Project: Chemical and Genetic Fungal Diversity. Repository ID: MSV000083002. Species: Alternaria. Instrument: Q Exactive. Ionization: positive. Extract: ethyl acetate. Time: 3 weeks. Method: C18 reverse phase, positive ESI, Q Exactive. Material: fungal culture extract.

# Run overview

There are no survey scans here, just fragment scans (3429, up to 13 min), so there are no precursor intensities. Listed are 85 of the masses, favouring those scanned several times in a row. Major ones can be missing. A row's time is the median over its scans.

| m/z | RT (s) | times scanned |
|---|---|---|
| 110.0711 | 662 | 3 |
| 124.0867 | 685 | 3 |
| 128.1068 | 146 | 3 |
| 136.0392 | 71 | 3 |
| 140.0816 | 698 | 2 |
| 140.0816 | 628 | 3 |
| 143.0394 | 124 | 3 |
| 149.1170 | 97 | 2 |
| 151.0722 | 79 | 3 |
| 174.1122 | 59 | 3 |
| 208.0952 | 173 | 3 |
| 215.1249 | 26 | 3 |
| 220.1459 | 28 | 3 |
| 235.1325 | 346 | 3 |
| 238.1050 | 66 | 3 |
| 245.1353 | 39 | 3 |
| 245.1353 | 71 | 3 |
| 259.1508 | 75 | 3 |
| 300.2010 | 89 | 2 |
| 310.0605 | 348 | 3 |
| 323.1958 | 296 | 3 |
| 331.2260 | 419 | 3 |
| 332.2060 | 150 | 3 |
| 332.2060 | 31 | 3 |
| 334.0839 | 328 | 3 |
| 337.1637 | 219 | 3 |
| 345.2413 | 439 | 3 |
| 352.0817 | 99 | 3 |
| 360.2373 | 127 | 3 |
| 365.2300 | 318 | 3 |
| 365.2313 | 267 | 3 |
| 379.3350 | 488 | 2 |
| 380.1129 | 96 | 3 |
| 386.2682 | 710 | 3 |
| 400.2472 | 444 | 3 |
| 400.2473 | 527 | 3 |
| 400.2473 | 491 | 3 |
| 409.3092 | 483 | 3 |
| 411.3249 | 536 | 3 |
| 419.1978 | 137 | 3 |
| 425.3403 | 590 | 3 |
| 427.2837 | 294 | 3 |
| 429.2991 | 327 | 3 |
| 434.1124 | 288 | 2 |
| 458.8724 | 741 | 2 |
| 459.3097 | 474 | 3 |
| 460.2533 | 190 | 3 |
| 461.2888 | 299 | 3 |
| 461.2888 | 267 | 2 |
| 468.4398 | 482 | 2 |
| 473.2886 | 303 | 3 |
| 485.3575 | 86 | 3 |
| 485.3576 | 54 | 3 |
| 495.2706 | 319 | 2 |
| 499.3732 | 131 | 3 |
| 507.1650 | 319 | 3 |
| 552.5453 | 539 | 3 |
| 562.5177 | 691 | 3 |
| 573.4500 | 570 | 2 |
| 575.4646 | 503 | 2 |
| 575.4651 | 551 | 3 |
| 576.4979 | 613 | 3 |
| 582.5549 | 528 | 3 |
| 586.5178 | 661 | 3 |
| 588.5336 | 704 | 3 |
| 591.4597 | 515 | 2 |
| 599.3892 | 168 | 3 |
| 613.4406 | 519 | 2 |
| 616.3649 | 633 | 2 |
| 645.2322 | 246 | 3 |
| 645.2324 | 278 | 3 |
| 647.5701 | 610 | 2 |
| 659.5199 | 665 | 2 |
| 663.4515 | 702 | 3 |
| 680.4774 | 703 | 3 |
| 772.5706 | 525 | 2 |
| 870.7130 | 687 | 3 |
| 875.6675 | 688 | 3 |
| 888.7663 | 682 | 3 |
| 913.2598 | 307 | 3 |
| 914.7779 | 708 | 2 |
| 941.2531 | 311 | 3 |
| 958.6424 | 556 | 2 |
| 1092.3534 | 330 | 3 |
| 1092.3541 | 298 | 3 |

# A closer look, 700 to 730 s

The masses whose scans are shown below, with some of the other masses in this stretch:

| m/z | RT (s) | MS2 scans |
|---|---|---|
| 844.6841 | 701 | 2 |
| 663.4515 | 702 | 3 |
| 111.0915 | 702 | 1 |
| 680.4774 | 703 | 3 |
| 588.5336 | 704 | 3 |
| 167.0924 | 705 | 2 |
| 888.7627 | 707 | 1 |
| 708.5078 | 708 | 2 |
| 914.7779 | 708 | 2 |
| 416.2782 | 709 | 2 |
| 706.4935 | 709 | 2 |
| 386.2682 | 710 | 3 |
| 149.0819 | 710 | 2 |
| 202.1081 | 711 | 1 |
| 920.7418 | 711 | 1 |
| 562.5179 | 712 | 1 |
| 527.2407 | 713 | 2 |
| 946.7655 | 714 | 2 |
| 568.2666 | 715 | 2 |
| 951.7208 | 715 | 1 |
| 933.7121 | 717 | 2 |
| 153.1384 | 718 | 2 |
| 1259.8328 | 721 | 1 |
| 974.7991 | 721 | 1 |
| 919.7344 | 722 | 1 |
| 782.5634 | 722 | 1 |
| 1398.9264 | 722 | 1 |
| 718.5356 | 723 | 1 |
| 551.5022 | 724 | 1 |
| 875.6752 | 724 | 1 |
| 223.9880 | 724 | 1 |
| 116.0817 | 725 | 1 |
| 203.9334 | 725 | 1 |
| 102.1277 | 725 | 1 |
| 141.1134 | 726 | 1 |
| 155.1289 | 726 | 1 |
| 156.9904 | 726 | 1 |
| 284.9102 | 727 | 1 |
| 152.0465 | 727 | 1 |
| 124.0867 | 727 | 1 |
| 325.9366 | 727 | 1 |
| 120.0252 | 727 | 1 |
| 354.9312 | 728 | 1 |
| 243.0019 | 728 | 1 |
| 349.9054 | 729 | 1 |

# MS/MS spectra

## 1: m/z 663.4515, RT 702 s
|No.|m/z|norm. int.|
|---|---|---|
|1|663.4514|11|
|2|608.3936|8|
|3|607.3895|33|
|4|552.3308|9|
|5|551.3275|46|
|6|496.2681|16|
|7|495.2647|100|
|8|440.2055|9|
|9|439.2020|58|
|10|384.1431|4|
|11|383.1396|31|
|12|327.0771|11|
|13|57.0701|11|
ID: Fragment formulas: 551.3275 C34H48O4P+, 495.2647 C30H40O4P+, 439.2020 C26H32O4P+. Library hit: Tris(2,4-di-tert-butylphenyl)phosphate; C42H63O4P; [M+H]+; CC(C)(C)c1ccc(OP(=O)(Oc2ccc(C(C)(C)C)cc2C(C)(C)C)Oc2ccc(C(C)(C)C)cc2C(C)(C)C)c(C(C)(C)C)c1. Belongs to Organic phosphoric acids and derivatives.

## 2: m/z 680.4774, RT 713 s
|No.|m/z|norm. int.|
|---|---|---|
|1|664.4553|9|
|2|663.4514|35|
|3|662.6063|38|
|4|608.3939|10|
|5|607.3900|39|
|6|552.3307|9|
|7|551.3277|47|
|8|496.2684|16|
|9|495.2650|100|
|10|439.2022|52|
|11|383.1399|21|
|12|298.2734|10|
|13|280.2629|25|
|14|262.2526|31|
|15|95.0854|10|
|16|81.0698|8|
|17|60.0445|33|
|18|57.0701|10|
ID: Elutes with scan 1, and the two masses fit one molecule, C42H63O4P, as [M+H]+ there and [M+NH4]+ here. The ion is then C42H67NO4P+.

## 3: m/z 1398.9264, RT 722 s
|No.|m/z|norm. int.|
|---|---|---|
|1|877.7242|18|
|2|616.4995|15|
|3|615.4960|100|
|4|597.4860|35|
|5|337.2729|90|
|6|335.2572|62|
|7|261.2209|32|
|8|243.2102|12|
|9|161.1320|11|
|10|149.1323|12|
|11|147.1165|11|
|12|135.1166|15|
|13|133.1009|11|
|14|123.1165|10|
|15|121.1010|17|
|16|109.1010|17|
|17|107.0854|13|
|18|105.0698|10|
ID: Small ions: 149.1323 C11H17+, 135.1166 C10H15+, 133.1009 C10H13+, 109.1010 C8H13+, 107.0854 C8H11+.

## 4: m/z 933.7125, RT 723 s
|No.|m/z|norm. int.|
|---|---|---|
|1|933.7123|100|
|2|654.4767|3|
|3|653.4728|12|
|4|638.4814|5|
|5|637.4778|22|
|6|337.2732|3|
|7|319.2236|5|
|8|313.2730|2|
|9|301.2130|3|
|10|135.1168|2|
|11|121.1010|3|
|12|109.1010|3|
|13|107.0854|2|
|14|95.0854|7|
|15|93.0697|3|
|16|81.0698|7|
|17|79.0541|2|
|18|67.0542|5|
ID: Best ion formula, uncertain: C57H98NaO8+.

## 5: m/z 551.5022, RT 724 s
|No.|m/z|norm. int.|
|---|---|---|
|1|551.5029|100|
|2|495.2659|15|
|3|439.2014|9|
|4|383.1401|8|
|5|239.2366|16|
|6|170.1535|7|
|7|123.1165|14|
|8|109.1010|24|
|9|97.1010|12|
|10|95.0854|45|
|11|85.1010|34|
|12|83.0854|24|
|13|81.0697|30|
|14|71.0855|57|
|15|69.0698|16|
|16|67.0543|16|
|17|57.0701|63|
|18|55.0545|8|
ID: Best ion formula, uncertain: C35H67O4+.

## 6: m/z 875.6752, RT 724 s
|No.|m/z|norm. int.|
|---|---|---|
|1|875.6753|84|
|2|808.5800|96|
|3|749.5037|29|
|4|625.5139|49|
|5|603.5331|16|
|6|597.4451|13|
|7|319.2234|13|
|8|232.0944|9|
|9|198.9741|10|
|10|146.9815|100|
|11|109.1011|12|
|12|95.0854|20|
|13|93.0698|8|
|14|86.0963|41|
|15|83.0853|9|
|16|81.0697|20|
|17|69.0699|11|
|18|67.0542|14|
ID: Small ions: 109.1011 C8H13+, 95.0854 C7H11+, 86.0963 C5H12N+, 81.0697 C6H9+, 67.0542 C5H7+.

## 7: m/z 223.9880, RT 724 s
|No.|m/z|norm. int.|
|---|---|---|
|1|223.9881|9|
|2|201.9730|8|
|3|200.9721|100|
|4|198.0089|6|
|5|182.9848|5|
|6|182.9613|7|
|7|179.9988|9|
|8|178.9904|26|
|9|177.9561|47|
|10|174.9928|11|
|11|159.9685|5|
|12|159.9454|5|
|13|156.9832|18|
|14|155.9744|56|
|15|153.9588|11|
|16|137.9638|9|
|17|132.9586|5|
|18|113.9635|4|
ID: Likely inorganic or metal-containing ion. (p = 0.80)

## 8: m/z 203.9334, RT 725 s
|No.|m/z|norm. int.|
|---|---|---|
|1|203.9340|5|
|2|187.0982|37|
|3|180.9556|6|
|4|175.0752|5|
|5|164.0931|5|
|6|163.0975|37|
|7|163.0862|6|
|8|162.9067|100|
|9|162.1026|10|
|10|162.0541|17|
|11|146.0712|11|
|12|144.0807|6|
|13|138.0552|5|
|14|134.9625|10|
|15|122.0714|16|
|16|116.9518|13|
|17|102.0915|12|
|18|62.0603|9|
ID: Unknown.

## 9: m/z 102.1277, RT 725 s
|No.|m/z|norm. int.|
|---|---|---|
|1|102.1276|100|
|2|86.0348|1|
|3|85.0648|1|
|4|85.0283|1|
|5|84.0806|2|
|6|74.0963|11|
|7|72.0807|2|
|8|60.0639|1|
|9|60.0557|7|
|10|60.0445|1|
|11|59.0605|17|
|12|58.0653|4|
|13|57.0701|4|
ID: Mass differences fit C2H4 to 74.0963, C2H7N to 57.0701. Ion formula C6H16N+; adduct and structure open.

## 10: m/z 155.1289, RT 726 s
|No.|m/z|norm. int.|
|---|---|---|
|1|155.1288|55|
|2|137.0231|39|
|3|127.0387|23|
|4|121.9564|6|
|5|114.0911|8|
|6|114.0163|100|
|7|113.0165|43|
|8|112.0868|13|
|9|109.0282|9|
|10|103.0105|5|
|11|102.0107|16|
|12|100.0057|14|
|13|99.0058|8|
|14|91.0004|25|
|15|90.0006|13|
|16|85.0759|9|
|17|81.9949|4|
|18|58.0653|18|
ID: Ion formula C7H15N4+; adduct and structure open. A better scan would help confirm this. Much of the strong signal is not assigned to this ion.

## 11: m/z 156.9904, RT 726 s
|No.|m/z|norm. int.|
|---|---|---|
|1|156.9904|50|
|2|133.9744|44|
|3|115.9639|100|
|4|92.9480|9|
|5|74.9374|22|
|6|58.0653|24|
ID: Likely inorganic or metal-containing ion. (p = 0.80)

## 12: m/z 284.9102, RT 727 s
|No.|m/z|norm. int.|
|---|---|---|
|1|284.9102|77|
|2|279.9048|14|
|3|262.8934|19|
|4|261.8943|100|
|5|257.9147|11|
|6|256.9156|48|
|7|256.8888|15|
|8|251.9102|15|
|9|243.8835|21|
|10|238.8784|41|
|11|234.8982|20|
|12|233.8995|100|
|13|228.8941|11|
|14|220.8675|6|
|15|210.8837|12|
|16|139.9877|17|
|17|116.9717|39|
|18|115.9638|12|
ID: Likely inorganic or metal-containing ion. (p = 0.80)

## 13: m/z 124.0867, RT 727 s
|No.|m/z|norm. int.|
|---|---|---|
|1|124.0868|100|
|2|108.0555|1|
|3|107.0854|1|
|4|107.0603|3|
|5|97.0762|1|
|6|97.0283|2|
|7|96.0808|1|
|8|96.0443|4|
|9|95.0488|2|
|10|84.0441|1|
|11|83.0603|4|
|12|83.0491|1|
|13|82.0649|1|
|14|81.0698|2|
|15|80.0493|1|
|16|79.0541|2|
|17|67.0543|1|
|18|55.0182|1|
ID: Mass differences fit NH3 to 107.0603, HCN to 97.0762. Ion formula C6H10N3+; adduct and structure open.

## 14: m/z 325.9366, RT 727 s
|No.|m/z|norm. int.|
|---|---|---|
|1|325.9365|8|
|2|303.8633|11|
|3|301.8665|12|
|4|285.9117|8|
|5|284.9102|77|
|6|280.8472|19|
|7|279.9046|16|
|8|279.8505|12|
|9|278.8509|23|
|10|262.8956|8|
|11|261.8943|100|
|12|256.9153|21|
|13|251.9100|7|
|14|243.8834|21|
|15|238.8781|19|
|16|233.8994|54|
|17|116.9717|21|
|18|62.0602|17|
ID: Likely inorganic or metal-containing ion. (p = 0.80)

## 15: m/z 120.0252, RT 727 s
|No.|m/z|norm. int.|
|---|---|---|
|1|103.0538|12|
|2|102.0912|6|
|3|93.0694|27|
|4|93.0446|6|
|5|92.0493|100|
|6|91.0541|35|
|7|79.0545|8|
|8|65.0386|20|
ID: Not annotated.

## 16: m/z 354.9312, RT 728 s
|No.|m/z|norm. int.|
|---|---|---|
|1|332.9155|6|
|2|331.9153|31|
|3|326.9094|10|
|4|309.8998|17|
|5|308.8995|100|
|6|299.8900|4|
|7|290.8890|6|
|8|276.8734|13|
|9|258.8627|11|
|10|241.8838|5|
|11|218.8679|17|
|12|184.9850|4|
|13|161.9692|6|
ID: Likely inorganic or metal-containing ion. (p = 0.80)

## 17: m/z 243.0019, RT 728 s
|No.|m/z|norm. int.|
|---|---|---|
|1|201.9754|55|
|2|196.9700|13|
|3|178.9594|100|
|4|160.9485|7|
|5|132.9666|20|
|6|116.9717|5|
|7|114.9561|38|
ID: Likely inorganic or metal-containing ion. (p = 0.80)

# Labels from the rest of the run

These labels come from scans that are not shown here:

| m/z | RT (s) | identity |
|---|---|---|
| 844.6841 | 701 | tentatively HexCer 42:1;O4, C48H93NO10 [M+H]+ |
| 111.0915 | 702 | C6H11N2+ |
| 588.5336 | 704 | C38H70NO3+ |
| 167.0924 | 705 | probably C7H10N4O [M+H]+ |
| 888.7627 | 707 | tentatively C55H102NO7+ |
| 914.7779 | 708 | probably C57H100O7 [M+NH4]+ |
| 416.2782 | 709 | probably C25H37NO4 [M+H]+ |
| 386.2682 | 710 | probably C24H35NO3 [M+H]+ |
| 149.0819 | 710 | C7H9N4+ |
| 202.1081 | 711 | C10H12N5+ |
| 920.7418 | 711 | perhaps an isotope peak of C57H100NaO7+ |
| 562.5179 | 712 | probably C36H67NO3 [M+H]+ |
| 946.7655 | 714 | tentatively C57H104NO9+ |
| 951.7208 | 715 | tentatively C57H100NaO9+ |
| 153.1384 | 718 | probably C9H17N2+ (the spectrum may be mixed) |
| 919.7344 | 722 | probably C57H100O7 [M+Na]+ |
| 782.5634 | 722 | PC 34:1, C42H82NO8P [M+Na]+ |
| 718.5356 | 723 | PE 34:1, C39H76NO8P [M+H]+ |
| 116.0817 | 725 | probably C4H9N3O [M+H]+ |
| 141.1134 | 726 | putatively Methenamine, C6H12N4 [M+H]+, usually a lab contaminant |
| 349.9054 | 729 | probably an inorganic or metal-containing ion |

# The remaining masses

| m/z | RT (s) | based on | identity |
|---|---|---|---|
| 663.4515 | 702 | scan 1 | putatively Tris(2,4-di-tert-butylphenyl)phosphate, C42H63O4P [M+H]+, usually a lab contaminant |
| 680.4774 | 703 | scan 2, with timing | probably [M+NH4]+ of the molecule that gives 663.4515 (putatively Tris(2,4-di-tert-butylphenyl)phosphate), usually a lab contaminant |
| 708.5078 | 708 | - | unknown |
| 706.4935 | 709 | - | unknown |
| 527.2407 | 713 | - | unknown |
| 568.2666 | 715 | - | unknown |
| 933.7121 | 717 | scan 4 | tentatively C57H98NaO8+ |
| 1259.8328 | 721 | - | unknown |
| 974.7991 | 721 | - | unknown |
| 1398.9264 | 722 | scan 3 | unknown |
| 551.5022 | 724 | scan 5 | tentatively C35H67O4+ |
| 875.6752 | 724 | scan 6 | unknown |
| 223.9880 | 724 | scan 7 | probably an inorganic or metal-containing ion |
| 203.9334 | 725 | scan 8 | unknown |
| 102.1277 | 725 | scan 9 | probably C6H16N+ |
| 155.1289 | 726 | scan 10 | probably C7H15N4+ (the spectrum may be mixed) |
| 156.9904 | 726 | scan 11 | probably an inorganic or metal-containing ion |
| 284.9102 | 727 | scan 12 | probably an inorganic or metal-containing ion |
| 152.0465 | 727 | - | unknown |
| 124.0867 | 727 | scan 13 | probably C6H10N3+ |
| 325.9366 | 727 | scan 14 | probably an inorganic or metal-containing ion |
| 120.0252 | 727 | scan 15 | unknown |
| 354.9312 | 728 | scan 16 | probably an inorganic or metal-containing ion |
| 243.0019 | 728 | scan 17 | probably an inorganic or metal-containing ion |

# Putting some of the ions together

- At 702 s, 2 masses probably come from one molecule, putatively Tris(2,4-di-tert-butylphenyl)phosphate (C42H63O4P), usually a lab contaminant: 663.4515 [M+H]+ and 680.4774 [M+NH4]+.